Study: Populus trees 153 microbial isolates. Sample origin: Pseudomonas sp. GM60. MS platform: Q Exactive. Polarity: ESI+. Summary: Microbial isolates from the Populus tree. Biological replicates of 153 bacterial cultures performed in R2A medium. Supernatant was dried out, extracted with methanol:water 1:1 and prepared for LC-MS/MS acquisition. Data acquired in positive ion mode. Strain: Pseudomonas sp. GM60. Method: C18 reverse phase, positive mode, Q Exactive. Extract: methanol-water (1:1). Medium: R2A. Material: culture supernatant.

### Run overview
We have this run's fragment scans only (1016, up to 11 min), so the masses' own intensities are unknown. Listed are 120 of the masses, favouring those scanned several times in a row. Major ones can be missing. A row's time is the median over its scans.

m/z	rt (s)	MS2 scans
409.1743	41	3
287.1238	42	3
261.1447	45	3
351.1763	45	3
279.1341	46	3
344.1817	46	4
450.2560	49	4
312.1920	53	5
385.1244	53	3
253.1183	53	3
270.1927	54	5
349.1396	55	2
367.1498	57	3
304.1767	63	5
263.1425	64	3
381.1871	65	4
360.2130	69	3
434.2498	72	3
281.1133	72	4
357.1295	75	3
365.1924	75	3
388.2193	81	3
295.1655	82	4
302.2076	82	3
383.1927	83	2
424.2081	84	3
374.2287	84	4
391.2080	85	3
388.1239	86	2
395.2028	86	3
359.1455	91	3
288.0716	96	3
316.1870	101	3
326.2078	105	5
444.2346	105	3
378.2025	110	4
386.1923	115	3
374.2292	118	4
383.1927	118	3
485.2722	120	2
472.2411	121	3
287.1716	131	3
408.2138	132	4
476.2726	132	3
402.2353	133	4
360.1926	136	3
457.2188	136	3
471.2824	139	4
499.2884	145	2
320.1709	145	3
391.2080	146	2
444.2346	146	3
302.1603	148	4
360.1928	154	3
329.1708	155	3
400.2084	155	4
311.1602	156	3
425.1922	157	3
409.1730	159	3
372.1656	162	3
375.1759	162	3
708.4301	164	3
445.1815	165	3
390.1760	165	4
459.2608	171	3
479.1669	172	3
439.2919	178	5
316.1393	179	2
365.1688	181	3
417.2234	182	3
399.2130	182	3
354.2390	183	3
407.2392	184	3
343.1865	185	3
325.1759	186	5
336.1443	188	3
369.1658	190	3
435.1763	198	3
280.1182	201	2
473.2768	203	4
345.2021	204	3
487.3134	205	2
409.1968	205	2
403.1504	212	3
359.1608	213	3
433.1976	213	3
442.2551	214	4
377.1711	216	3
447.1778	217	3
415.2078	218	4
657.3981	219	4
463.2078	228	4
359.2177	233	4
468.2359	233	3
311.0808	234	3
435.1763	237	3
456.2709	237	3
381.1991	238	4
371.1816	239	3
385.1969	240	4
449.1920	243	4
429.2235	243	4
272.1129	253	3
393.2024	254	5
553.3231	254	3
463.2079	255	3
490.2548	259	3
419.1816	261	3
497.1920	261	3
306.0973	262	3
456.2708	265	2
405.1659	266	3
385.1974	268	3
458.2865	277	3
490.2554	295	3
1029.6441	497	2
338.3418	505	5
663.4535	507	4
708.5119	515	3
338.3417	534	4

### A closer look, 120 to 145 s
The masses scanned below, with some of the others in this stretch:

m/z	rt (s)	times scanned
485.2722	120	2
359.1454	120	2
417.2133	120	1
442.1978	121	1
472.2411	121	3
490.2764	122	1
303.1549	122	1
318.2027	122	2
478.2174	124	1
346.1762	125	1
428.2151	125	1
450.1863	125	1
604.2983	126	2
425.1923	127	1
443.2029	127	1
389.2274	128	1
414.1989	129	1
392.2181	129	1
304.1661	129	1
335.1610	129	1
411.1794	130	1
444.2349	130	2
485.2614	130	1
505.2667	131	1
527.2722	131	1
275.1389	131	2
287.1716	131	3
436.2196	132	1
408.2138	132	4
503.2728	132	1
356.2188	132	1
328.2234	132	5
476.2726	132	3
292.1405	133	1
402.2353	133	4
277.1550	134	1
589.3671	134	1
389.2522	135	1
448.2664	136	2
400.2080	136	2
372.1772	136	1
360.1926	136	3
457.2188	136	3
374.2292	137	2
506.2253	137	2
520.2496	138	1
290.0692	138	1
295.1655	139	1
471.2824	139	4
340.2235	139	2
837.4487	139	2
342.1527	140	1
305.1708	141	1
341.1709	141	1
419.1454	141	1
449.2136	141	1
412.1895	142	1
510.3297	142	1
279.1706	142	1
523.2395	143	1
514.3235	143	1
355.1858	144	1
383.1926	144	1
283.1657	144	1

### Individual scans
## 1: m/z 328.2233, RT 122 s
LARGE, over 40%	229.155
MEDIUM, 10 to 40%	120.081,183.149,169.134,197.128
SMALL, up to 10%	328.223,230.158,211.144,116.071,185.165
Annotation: Tentatively Diprotin B, CC(C)CC(NC(=O)C1CCCN1C(=O)C(N)C(C)C)C(=O)O or a related isomer (C16H29N3O4, [M+H]+). Class: Carboxylic acids and derivatives.
Annotated peaks:
  328.223 = C16H30N3O4+ precursor
  229.155 = C11H21N2O3+ (loss of C5H9NO)
  211.144 = C11H19N2O2+
  197.128 = C10H17N2O2+
  183.149 = C10H19N2O+
  169.134 = C9H17N2O+
  116.071 = C5H10NO2+
Possible structures for C16H29N3O4 [M+H]+ (probability):
  Diprotin B, CC(C)CC(NC(=O)C1CCCN1C(=O)C(N)C(C)C)C(=O)O, p=39%
  CCC(C)C(NC(=O)C1CCCN1C(=O)C(N)C(C)C)C(=O)O, p=31%
  not listed, p=30%

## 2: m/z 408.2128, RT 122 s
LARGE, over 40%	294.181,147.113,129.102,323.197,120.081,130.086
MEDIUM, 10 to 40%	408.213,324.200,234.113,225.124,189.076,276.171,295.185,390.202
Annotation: Ion C20H30N3O6+, likely [M+H]+ of C20H29N3O6; structure open.
Annotated peaks:
  408.213 = C20H30N3O6+ precursor
  390.202 = C20H28N3O5+ (loss of H2O)
  323.197 = C17H27N2O4+ (loss of C3H3NO2)
  294.181 = C15H24N3O3+
  276.171 = C15H22N3O2+
  234.113 = C13H16NO3+
  225.124 = C11H17N2O3+
  189.076 = C8H13O5+
  147.113 = C6H15N2O2+
  130.086 = C6H12NO2+

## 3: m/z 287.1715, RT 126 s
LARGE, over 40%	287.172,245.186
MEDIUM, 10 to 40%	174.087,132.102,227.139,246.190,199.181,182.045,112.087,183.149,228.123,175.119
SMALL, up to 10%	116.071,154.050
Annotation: Ion C12H23N4O4+, likely [M+H]+ of C12H22N4O4; structure open. Class: Carboxylic acids and derivatives. A better scan would help confirm this.
Annotated peaks:
  287.172 = C12H23N4O4+ precursor
  228.123 = C11H18NO4+ (loss of CH5N3)
  227.139 = C11H19N2O3+ (loss of CH4N2O)
  199.181 = C11H23N2O+ (loss of CN2O3)
  183.149 = C10H19N2O+
  175.119 = C6H15N4O2+
  174.087 = C6H12N3O3+
  154.050 = C7H8NO3+
  132.102 = C6H14NO2+
  116.071 = C5H10NO2+
  112.087 = C5H10N3+

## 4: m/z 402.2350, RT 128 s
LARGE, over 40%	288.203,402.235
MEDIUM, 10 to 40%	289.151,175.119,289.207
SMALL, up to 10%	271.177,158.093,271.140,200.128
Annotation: Best ion formula, uncertain: C17H32N5O6+.
Annotated peaks:
  402.235 = C17H32N5O6+ precursor
  289.151 = C11H21N4O5+
  288.203 = C12H26N5O3+
  271.177 = C12H23N4O3+
  271.140 = C11H19N4O4+
  175.119 = C6H15N4O2+
  158.093 = C6H12N3O2+

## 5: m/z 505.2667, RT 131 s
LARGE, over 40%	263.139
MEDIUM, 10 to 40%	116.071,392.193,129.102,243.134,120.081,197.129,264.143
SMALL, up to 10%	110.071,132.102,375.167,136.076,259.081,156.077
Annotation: Ion C25H37N4O7+, likely [M+H]+ of C25H36N4O7; structure open.
Annotated peaks:
  392.193 = C20H28N2O6+•
  375.167 = C18H23N4O5+
  263.139 = C14H19N2O3+
  259.081 = C11H15O7+
  243.134 = C11H19N2O4+
  197.129 = C10H17N2O2+
  156.077 = C6H10N3O2+
  136.076 = C8H10NO+
  132.102 = C6H14NO2+
  116.071 = C5H10NO2+
  110.071 = C5H8N3+

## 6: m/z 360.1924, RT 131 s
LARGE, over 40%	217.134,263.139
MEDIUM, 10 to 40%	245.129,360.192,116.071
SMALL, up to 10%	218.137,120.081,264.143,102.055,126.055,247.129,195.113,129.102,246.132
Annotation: Likely Phe-Pro-Pro, NC(Cc1ccccc1)C(=O)N1CCCC1C(=O)N1CCCC1C(=O)O or a close isomer (C19H25N3O4, [M+H]+). Class: Polypeptides.
Annotated peaks:
  360.192 = C19H26N3O4+ precursor
  263.139 = C14H19N2O3+ (loss of C5H7NO)
  245.129 = C14H17N2O2+
  217.134 = C13H17N2O+
  126.055 = C6H8NO2+
  116.071 = C5H10NO2+
  102.055 = C4H8NO2+

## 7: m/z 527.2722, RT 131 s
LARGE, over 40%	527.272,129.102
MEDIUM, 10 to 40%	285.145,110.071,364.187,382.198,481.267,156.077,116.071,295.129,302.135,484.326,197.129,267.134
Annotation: Precursor loses CH2O2 to 481.267. Small ions: 156.077 C6H10N3O2+, 116.071 C5H10NO2+, 110.071 C5H8N3+. Candidate ion formulas, none certain: C24H39N4O9+ 0.24. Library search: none.

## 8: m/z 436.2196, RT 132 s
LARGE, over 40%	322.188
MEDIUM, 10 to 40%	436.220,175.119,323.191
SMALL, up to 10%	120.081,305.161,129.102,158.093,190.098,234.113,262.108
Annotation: Best ion formula, uncertain: C20H30N5O6+.
Annotated peaks:
  436.220 = C20H30N5O6+ precursor
  322.188 = C15H24N5O3+
  305.161 = C15H21N4O3+
  190.098 = C10H12N3O+
  175.119 = C6H15N4O2+
  158.093 = C6H12N3O2+

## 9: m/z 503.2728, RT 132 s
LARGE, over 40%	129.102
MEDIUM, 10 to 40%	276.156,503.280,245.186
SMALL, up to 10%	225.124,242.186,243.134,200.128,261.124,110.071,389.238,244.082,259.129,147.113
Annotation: Ion C22H39N4O9+, likely [M+H]+ of C22H38N4O9; structure open.
Annotated peaks:
  276.156 = C11H22N3O5+
  261.124 = C14H17N2O3+
  259.129 = C11H19N2O5+
  245.186 = C12H25N2O3+
  244.082 = C10H14NO6+
  243.134 = C11H19N2O4+
  242.186 = C12H24N3O2+
  225.124 = C11H17N2O3+
  200.128 = C10H18NO3+
  147.113 = C6H15N2O2+
  110.071 = C5H8N3+

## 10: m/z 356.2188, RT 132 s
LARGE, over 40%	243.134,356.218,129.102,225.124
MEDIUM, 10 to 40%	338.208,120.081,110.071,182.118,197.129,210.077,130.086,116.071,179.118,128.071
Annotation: Best ion formula, uncertain: C17H30N3O5+.
Annotated peaks:
  356.218 = C17H30N3O5+ precursor
  338.208 = C17H28N3O4+ (loss of H2O)
  243.134 = C11H19N2O4+
  225.124 = C11H17N2O3+
  210.077 = C10H12NO4+
  197.129 = C10H17N2O2+
  182.118 = C10H16NO2+
  179.118 = C10H15N2O+
  130.086 = C6H12NO2+
  128.071 = C6H10NO2+
  116.071 = C5H10NO2+
  110.071 = C5H8N3+

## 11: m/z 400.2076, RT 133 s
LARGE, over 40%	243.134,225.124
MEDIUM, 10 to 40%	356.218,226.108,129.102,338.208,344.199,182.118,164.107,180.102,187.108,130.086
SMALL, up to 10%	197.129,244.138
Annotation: Ion C18H30N3O7+, likely [M+H]+ of C18H29N3O7; structure open. A better scan would help confirm this.
Annotated peaks:
  356.218 = C17H30N3O5+ (loss of CO2)
  338.208 = C17H28N3O4+ (loss of CH2O3)
  243.134 = C11H19N2O4+
  226.108 = C11H16NO4+
  225.124 = C11H17N2O3+
  197.129 = C10H17N2O2+
  187.108 = C8H15N2O3+
  182.118 = C10H16NO2+
  180.102 = C10H14NO2+
  164.107 = C10H14NO+
  130.086 = C6H12NO2+
Possible structures for C18H29N3O7 [M+H]+ (probability):
  CC(=O)N1CCCC1C(=O)NC(CC(C)C)C(=O)NC(CCC(=O)O)C(=O)O (in silico), p=4%
  COC(=O)C(NC(=O)C(CCC(=O)O)NC(=O)C1CCCN1C(C)=O)C(C)C (in silico), p=3%
  CC(=O)N1CCCC1C(=O)NC(CCC(=O)O)C(=O)NC(CC(C)C)C(=O)O (in silico), p=3%
  not listed, p=90%

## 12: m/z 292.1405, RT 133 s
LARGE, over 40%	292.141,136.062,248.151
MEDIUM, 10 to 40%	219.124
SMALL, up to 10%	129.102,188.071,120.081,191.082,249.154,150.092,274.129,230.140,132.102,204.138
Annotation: Best ion formula, uncertain: C13H18N5O3+.
Annotated peaks:
  292.141 = C13H18N5O3+ precursor
  274.129 = C13H16N5O2+ (loss of H2O)
  248.151 = C12H18N5O+ (loss of CO2)
  230.140 = C12H16N5+ (loss of CH2O3)
  219.124 = C11H15N4O+ (loss of C2H3NO2)
  191.082 = C10H11N2O2+
  188.071 = C11H10NO2+
  150.092 = C9H12NO+
  136.062 = C5H6N5+
Possible structures for C13H17N5O3 [M+H]+ (probability):
  CCC(O)C1=CC(n2cnc3c(N)ncnc32)C(O)C1O, p=20%
  not listed, p=80%

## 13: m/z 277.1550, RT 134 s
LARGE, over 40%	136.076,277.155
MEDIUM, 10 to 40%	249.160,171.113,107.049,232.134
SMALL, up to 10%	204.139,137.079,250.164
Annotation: Ion formula C15H21N2O3+; adduct and structure open. Class: Carboxylic acids and derivatives.
Annotated peaks:
  277.155 = C15H21N2O3+ precursor
  249.160 = C14H21N2O2+ (loss of CO)
  232.134 = C14H18NO2+ (loss of CH3NO)
  204.139 = C13H18NO+ (loss of C2H3NO2)
  171.113 = C8H15N2O2+
  136.076 = C8H10NO+
  107.049 = C7H7O+

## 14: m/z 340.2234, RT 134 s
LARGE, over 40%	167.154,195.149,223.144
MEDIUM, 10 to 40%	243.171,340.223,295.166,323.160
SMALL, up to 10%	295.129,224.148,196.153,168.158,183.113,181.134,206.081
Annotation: Best ion formula, uncertain: C17H30N3O4+.
Annotated peaks:
  340.223 = C17H30N3O4+ precursor
  295.166 = C15H23N2O4+ (loss of C2H7N)
  243.171 = C12H23N2O3+ (loss of C5H7NO)
  223.144 = C12H19N2O2+
  195.149 = C11H19N2O+
  183.113 = C9H15N2O2+
  181.134 = C10H17N2O+
  167.154 = C10H19N2+

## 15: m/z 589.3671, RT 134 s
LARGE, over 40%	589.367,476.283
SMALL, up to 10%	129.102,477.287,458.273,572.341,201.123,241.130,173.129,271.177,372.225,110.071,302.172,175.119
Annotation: Ion C25H49N8O8+, likely [M+H]+ of C25H48N8O8; structure open.
Annotated peaks:
  589.367 = C25H49N8O8+ precursor
  572.341 = C25H46N7O8+ (loss of NH3)
  476.283 = C19H38N7O7+
  458.273 = C19H36N7O6+
  372.225 = C16H30N5O5+
  271.177 = C12H23N4O3+
  241.130 = C10H17N4O3+
  201.123 = C9H17N2O3+
  175.119 = C6H15N4O2+
  173.129 = C8H17N2O2+
  110.071 = C5H8N3+

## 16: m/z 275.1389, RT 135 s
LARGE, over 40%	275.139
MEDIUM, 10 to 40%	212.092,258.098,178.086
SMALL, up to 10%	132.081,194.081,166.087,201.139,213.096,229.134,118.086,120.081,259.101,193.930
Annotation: Best ion formula, uncertain: C15H19N2O3+. A better scan would help confirm this.

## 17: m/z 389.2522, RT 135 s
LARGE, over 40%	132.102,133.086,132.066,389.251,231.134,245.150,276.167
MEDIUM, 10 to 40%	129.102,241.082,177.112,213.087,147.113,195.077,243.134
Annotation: Ion C16H33N6O5+, likely [M+H]+ of C16H32N6O5; structure open.
Annotated peaks:
  389.251 = C16H33N6O5+ precursor
  276.167 = C10H22N5O4+
  245.150 = C11H21N2O4+
  243.134 = C11H19N2O4+
  231.134 = C10H19N2O4+
  213.087 = C9H13N2O4+
  195.077 = C9H11N2O3+
  177.112 = C8H17O4+
  147.113 = C6H15N2O2+
  133.086 = C6H13O3+
  132.102 = C6H14NO2+
  132.066 = C5H10NO3+

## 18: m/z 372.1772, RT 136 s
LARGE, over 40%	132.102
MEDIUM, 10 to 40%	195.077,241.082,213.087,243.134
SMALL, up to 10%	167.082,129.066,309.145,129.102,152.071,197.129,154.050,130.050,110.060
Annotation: Ion C16H26N3O7+, likely [M+H]+ of C16H25N3O7; structure open.
Annotated peaks:
  309.145 = C15H21N2O5+ (loss of CH5NO2)
  243.134 = C11H19N2O4+
  241.082 = C10H13N2O5+
  213.087 = C9H13N2O4+
  197.129 = C10H17N2O2+
  195.077 = C9H11N2O3+
  167.082 = C8H11N2O2+
  154.050 = C7H8NO3+
  152.071 = C8H10NO2+
  132.102 = C6H14NO2+
  130.050 = C5H8NO3+
  129.066 = C5H9N2O2+
  110.060 = C6H8NO+
Possible structures (probability):
  Glu-Glu-Ile, CCC(C)C(NC(=O)C(CCC(=O)O)NC(=O)C(N)CCC(=O)O)C(=O)O as [M+H-H2O]+, p=5%
  Glu-Glu-Leu, CC(C)CC(NC(=O)C(CCC(=O)O)NC(=O)C(N)CCC(=O)O)C(=O)O as [M+H-H2O]+, p=4%
  CCC(C)C(NC(=O)C(CCC(=O)O)NC(=O)C1CCC(=O)N1)C(=O)O as [M+H]+ (in silico), p=4%
  not listed, p=87%

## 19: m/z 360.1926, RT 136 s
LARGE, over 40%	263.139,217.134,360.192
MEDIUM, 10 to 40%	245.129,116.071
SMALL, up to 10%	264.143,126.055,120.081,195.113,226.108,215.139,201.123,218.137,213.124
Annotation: Ion C19H26N3O4+, likely [M+H]+ of C19H25N3O4; structure open. A better scan would help confirm this.
Annotated peaks:
  360.192 = C19H26N3O4+ precursor
  263.139 = C14H19N2O3+ (loss of C5H7NO)
  245.129 = C14H17N2O2+
  226.108 = C11H16NO4+
  217.134 = C13H17N2O+
  215.139 = C10H19N2O3+
  201.123 = C9H17N2O3+
  195.113 = C10H15N2O2+
  126.055 = C6H8NO2+
  116.071 = C5H10NO2+
Possible structures for C19H25N3O4 [M+H]+ (probability):
  Pro-Phe-Pro, O=C(NC(Cc1ccccc1)C(=O)N1CCCC1C(=O)O)C1CCCN1, p=32%
  not listed, p=68%

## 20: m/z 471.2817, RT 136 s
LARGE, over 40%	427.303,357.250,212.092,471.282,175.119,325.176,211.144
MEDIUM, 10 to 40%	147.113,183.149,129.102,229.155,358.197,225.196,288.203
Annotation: Ion C22H39N4O7+, likely [M+H]+ of C22H38N4O7; structure open.
Annotated peaks:
  471.282 = C22H39N4O7+ precursor
  358.197 = C16H28N3O6+
  357.250 = C17H33N4O4+
  325.176 = C16H25N2O5+
  229.155 = C11H21N2O3+
  225.196 = C13H25N2O+
  212.092 = C10H14NO4+
  211.144 = C11H19N2O2+
  183.149 = C10H19N2O+
  175.119 = C6H15N4O2+
  147.113 = C6H15N2O2+

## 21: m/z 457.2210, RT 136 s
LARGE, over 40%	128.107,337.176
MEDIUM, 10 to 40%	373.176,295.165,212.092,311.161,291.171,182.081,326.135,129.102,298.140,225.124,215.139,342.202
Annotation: Ion C21H33N2O9+, likely [M+H]+ of C21H32N2O9; structure open.
Annotated peaks:
  373.176 = C20H25N2O5+
  337.176 = C17H25N2O5+
  326.135 = C16H22O7+•
  311.161 = C15H23N2O5+
  298.140 = C15H22O6+•
  295.165 = C15H23N2O4+
  291.171 = C16H23N2O3+
  225.124 = C11H17N2O3+
  215.139 = C10H19N2O3+
  212.092 = C10H14NO4+
  182.081 = C9H12NO3+
  128.107 = C7H14NO+

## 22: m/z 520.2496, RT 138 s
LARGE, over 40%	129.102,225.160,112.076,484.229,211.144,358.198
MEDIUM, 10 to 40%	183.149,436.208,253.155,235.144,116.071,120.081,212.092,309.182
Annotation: Ion C22H38N3O11+, likely [M+H]+ of C22H37N3O11; structure open.
Annotated peaks:
  484.229 = C22H34N3O9+ (loss of 2 H2O)
  436.208 = C21H30N3O7+
  358.198 = C16H28N3O6+
  309.182 = C16H25N2O4+
  253.155 = C13H21N2O3+
  235.144 = C13H19N2O2+
  225.160 = C12H21N2O2+
  212.092 = C10H14NO4+
  211.144 = C11H19N2O2+
  183.149 = C10H19N2O+
  116.071 = C5H10NO2+
  112.076 = C6H10NO+

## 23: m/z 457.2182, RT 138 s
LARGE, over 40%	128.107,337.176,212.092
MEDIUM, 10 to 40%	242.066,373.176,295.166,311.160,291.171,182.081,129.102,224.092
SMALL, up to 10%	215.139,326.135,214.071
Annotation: Ion C21H33N2O9+, likely [M+H]+ of C21H32N2O9; structure open.
Annotated peaks:
  373.176 = C20H25N2O5+
  337.176 = C17H25N2O5+
  311.160 = C15H23N2O5+
  295.166 = C15H23N2O4+
  291.171 = C16H23N2O3+
  242.066 = C10H12NO6+
  224.092 = C11H14NO4+
  215.139 = C10H19N2O3+
  214.071 = C9H12NO5+
  212.092 = C10H14NO4+
  182.081 = C9H12NO3+
  128.107 = C7H14NO+

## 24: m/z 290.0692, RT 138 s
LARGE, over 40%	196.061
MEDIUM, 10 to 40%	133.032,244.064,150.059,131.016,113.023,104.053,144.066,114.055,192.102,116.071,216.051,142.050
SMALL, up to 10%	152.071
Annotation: Ion C11H16NO6S+, likely [M+H]+ of C11H15NO6S; structure open. Class: Carboxylic acids and derivatives.
Annotated peaks:
  244.064 = C10H14NO4S+ (loss of CH2O2)
  216.051 = C8H10NO6+ (loss of C3H6S)
  196.061 = C9H10NO4+ (loss of C2H6O2S)
  192.102 = C11H14NO2+ (loss of H2O4S)
  152.071 = C8H10NO2+
  150.059 = C5H12NO2S+
  144.066 = C6H10NO3+
  142.050 = C6H8NO3+
  133.032 = C5H9O2S+
  131.016 = C5H7O2S+
  116.071 = C5H10NO2+
  114.055 = C5H8NO2+
  113.023 = C5H5O3+
  104.053 = C4H10NS+

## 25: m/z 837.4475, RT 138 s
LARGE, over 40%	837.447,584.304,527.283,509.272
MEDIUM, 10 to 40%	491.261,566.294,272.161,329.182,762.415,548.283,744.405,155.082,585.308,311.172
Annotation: Precursor loses C2H5NO2 to 762.415. Small ions: 155.082 C7H11N2O2+. No confident formula. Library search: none.

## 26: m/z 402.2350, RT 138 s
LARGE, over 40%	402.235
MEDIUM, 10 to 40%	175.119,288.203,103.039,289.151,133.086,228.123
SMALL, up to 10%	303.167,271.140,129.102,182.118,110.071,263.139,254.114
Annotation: Ion C17H32N5O6+, likely [M+H]+ of C17H31N5O6; structure open. Class: Carboxylic acids and derivatives. A better scan would help confirm this.
Annotated peaks:
  402.235 = C17H32N5O6+ precursor
  303.167 = C12H23N4O5+ (loss of C5H9NO)
  289.151 = C11H21N4O5+
  288.203 = C12H26N5O3+
  271.140 = C11H19N4O4+
  263.139 = C14H19N2O3+
  254.114 = C11H16N3O4+
  228.123 = C11H18NO4+
  182.118 = C10H16NO2+
  175.119 = C6H15N4O2+
  133.086 = C6H13O3+
  110.071 = C5H8N3+
  103.039 = C4H7O3+

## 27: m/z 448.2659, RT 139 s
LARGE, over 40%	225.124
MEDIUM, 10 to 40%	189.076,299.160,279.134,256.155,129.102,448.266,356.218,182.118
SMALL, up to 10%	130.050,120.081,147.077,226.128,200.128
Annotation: Ion C20H38N3O8+, likely [M+H]+ of C20H37N3O8; structure open. A better scan would help confirm this.
Annotated peaks:
  448.266 = C20H38N3O8+ precursor
  356.218 = C17H30N3O5+ (loss of C3H8O3)
  299.160 = C14H23N2O5+
  256.155 = C13H22NO4+
  225.124 = C11H17N2O3+
  200.128 = C10H18NO3+
  189.076 = C8H13O5+
  182.118 = C10H16NO2+
  147.077 = C5H11N2O3+
  130.050 = C5H8NO3+

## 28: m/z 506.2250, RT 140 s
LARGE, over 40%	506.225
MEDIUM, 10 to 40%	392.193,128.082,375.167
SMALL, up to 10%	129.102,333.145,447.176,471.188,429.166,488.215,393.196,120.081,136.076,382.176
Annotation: Best ion formula, uncertain: C23H32N5O8+.
Annotated peaks:
  506.225 = C23H32N5O8+ precursor
  488.215 = C23H30N5O7+ (loss of H2O)
  471.188 = C23H27N4O7+ (loss of H2O + NH3)
  447.176 = C22H27N2O8+ (loss of CH5N3)
  429.166 = C22H25N2O7+ (loss of CH7N3O)
  392.193 = C18H26N5O5+
  382.176 = C21H24N3O4+
  375.167 = C18H23N4O5+
  333.145 = C17H21N2O5+
  136.076 = C8H10NO+
  128.082 = C5H10N3O+

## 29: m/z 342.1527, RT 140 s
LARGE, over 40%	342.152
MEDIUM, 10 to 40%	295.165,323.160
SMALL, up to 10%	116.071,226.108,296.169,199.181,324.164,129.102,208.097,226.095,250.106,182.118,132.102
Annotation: Ion formula C14H25NNaO7+; adduct and structure open. Another ion of the same compound would help confirm this.

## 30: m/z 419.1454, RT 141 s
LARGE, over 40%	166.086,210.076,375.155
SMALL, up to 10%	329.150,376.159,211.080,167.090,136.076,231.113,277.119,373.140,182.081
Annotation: Best ion formula, uncertain: C20H23N2O8+.
Annotated peaks:
  375.155 = C19H23N2O6+ (loss of CO2)
  329.150 = C18H21N2O4+ (loss of C2H2O4)
  231.113 = C13H15N2O2+
  210.076 = C10H12NO4+
  166.086 = C9H12NO2+
  136.076 = C8H10NO+

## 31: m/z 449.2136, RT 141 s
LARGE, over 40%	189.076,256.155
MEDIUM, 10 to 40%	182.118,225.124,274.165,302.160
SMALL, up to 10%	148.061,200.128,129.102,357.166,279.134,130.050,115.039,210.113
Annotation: Best ion formula, uncertain: C19H33N2O10+.
Annotated peaks:
  357.166 = C16H25N2O7+ (loss of C3H8O3)
  302.160 = C14H24NO6+
  274.165 = C13H24NO5+
  256.155 = C13H22NO4+
  225.124 = C11H17N2O3+
  210.113 = C11H16NO3+
  200.128 = C10H18NO3+
  189.076 = C8H13O5+
  182.118 = C10H16NO2+
  148.061 = C5H10NO4+
  130.050 = C5H8NO3+
  115.039 = C5H7O3+

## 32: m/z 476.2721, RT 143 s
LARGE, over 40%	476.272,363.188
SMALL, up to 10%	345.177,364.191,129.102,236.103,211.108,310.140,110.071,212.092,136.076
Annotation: No confident formula. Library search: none.

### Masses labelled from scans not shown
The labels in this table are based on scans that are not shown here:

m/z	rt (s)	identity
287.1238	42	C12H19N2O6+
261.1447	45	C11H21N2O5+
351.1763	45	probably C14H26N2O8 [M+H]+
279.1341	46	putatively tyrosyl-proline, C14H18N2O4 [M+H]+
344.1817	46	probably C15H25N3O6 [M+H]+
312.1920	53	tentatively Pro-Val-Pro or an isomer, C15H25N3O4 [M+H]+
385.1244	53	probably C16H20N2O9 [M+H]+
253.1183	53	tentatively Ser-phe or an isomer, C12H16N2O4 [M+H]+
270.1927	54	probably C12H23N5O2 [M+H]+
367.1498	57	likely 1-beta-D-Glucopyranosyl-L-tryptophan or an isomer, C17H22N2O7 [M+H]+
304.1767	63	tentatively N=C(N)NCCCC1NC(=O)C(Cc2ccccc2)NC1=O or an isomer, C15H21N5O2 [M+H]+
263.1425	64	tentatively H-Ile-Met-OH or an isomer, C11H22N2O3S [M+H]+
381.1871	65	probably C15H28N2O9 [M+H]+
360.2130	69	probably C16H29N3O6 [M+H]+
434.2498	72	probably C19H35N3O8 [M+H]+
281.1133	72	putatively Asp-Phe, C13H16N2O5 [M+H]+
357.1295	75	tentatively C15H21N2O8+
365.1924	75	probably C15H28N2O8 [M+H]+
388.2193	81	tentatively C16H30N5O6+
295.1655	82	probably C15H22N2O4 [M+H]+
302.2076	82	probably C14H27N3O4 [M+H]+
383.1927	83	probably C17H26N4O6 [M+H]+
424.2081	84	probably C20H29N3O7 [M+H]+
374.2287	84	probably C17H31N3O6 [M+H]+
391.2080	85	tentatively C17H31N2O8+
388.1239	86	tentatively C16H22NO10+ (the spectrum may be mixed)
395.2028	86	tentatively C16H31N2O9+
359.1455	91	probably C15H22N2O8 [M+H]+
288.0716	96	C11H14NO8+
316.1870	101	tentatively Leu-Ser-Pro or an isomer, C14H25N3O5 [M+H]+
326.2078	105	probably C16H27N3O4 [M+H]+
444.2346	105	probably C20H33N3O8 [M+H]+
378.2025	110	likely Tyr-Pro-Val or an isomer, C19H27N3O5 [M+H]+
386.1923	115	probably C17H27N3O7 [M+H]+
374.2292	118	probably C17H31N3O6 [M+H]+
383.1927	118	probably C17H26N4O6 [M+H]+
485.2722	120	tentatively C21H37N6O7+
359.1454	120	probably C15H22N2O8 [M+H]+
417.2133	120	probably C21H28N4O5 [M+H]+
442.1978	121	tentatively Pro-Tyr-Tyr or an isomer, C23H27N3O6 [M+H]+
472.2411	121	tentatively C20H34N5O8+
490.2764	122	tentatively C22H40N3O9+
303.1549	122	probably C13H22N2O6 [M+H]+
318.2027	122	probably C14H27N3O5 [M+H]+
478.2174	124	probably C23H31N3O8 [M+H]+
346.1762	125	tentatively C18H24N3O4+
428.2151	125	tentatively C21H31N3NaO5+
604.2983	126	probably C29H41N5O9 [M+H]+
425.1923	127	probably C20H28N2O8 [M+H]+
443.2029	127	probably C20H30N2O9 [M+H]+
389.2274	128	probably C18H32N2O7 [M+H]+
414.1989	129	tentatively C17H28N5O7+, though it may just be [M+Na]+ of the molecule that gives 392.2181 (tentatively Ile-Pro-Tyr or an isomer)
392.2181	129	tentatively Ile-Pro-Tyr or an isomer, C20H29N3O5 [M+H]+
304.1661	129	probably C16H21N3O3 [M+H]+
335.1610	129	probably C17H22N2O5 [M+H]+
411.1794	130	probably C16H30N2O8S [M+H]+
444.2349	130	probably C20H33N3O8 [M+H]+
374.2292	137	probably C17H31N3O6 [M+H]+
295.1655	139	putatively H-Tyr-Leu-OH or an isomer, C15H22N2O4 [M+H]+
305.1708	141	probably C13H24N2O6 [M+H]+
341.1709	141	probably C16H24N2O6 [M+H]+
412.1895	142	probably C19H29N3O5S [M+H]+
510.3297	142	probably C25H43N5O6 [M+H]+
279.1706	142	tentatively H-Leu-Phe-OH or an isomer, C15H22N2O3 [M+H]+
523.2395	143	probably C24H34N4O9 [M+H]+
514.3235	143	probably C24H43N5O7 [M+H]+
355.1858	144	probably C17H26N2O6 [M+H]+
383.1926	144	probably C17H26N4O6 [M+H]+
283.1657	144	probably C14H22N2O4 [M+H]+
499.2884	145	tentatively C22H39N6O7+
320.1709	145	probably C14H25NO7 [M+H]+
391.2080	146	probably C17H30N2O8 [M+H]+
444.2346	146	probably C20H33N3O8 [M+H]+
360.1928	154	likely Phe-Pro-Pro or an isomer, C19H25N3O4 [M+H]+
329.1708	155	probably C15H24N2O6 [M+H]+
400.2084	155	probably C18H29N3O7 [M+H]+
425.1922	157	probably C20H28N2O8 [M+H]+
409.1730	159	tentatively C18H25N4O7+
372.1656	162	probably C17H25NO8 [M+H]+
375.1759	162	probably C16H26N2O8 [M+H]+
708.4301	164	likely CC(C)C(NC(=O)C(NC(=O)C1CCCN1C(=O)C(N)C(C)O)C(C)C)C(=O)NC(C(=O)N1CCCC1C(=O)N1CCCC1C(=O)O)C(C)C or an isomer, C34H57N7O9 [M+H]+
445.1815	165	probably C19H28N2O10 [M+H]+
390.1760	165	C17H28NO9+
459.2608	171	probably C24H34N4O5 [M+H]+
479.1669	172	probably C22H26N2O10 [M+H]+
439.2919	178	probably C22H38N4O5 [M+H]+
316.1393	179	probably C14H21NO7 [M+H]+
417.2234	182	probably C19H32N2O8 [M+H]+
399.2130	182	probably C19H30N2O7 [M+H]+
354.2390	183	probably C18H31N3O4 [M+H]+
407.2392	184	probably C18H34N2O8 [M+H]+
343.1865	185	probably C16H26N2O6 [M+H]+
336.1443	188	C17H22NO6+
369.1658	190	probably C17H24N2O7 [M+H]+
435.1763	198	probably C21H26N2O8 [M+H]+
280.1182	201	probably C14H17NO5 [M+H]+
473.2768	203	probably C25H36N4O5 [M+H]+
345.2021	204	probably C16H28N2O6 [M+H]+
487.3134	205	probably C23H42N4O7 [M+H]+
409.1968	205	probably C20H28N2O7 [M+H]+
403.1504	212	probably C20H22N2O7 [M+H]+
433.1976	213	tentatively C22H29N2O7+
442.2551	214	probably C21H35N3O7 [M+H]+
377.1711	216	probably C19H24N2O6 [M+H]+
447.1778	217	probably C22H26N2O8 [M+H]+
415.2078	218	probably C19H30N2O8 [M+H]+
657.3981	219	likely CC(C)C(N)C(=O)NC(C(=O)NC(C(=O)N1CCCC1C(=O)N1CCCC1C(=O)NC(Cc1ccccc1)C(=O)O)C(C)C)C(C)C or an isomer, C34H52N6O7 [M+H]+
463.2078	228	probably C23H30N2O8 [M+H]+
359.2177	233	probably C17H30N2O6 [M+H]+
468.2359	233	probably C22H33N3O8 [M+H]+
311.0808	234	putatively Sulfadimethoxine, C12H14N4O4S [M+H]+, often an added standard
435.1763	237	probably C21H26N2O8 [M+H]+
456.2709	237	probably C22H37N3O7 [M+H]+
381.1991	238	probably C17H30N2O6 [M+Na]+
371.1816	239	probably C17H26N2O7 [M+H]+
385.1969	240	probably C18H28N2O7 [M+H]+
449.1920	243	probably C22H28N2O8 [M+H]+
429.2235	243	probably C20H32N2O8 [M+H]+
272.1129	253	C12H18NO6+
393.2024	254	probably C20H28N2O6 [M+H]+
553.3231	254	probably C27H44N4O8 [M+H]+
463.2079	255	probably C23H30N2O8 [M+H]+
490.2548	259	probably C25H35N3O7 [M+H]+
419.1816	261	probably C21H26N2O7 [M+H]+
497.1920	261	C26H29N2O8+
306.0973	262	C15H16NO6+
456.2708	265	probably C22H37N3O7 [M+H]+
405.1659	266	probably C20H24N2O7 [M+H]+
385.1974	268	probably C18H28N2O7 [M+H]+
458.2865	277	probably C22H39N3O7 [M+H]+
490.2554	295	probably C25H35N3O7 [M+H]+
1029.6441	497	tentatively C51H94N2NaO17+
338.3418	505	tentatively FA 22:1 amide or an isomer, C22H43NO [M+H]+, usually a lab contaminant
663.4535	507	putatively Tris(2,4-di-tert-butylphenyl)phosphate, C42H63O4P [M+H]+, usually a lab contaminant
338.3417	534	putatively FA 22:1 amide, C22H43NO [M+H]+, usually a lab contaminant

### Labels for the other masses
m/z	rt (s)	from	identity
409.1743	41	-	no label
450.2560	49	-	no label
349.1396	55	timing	probably [M+H-H2O]+ of the molecule that gives 367.1498 (likely 1-beta-D-Glucopyranosyl-L-tryptophan or an isomer)
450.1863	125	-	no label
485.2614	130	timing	probably [M+H-H2O]+ of the molecule that gives 503.2728 (C22H38N4O9)
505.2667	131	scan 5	probably C25H36N4O7 [M+H]+
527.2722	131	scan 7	no label
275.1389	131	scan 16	tentatively C15H19N2O3+
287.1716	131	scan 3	probably C12H22N4O4 [M+H]+
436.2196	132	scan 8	tentatively C20H30N5O6+
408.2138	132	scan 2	probably C20H29N3O6 [M+H]+
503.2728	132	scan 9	probably C22H38N4O9 [M+H]+
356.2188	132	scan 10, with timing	probably [M+H-H2O]+ of the molecule that gives 374.2292 (C17H31N3O6)
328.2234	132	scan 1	tentatively Diprotin B or an isomer, C16H29N3O4 [M+H]+
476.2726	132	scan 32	no label
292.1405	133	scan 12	tentatively C13H18N5O3+
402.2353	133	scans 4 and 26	probably C17H31N5O6 [M+H]+
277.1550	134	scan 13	C15H21N2O3+
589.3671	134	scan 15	probably C25H48N8O8 [M+H]+
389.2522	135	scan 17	probably C16H32N6O5 [M+H]+
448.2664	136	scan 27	probably C20H37N3O8 [M+H]+
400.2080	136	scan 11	probably C18H29N3O7 [M+H]+
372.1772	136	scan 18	probably C16H25N3O7 [M+H]+
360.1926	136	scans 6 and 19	likely Phe-Pro-Pro or an isomer, C19H25N3O4 [M+H]+
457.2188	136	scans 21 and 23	probably C21H32N2O9 [M+H]+
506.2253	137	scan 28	tentatively C23H32N5O8+
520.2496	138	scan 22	probably C22H37N3O11 [M+H]+
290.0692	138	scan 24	probably C11H15NO6S [M+H]+
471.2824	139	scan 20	probably C22H38N4O7 [M+H]+
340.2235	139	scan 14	tentatively C17H30N3O4+
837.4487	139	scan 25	no label
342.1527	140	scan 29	probably C14H25NNaO7+
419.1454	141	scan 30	tentatively C20H23N2O8+
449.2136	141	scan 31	tentatively C19H33N2O10+
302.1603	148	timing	probably [M+H-H2O]+ of the molecule that gives 320.1709 (C14H25NO7)
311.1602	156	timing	probably [M+H-H2O]+ of the molecule that gives 329.1708 (C15H24N2O6)
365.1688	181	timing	probably [M+Na]+ of the molecule that gives 343.1865 (C16H26N2O6)
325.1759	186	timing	probably [M+H-H2O]+ of the molecule that gives 343.1865 (C16H26N2O6)
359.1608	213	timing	probably [M+H-H2O]+ of the molecule that gives 377.1711 (C19H24N2O6)
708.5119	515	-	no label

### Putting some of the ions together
- At 57 s, 2 masses probably come from one molecule, likely 1-beta-D-Glucopyranosyl-L-tryptophan or an isomer (C17H22N2O7): 367.1498 [M+H]+ and 349.1396 [M+H-H2O]+.
- At 132 s, 2 masses probably come from one molecule, C22H38N4O9: 503.2728 [M+H]+ and 485.2614 [M+H-H2O]+.
- At 137 s, 2 masses probably come from one molecule, C17H31N3O6: 374.2292 [M+H]+ and 356.2188 [M+H-H2O]+.
- At 145 s, 2 masses probably come from one molecule, C14H25NO7: 320.1709 [M+H]+ and 302.1603 [M+H-H2O]+.
- At 155 s, 2 masses probably come from one molecule, C15H24N2O6: 329.1708 [M+H]+ and 311.1602 [M+H-H2O]+.
- At 185 s, 3 masses probably come from one molecule, C16H26N2O6: 343.1865 [M+H]+, 365.1688 [M+Na]+ and 325.1759 [M+H-H2O]+.
- At 216 s, 2 masses probably come from one molecule, C19H24N2O6: 377.1711 [M+H]+ and 359.1608 [M+H-H2O]+.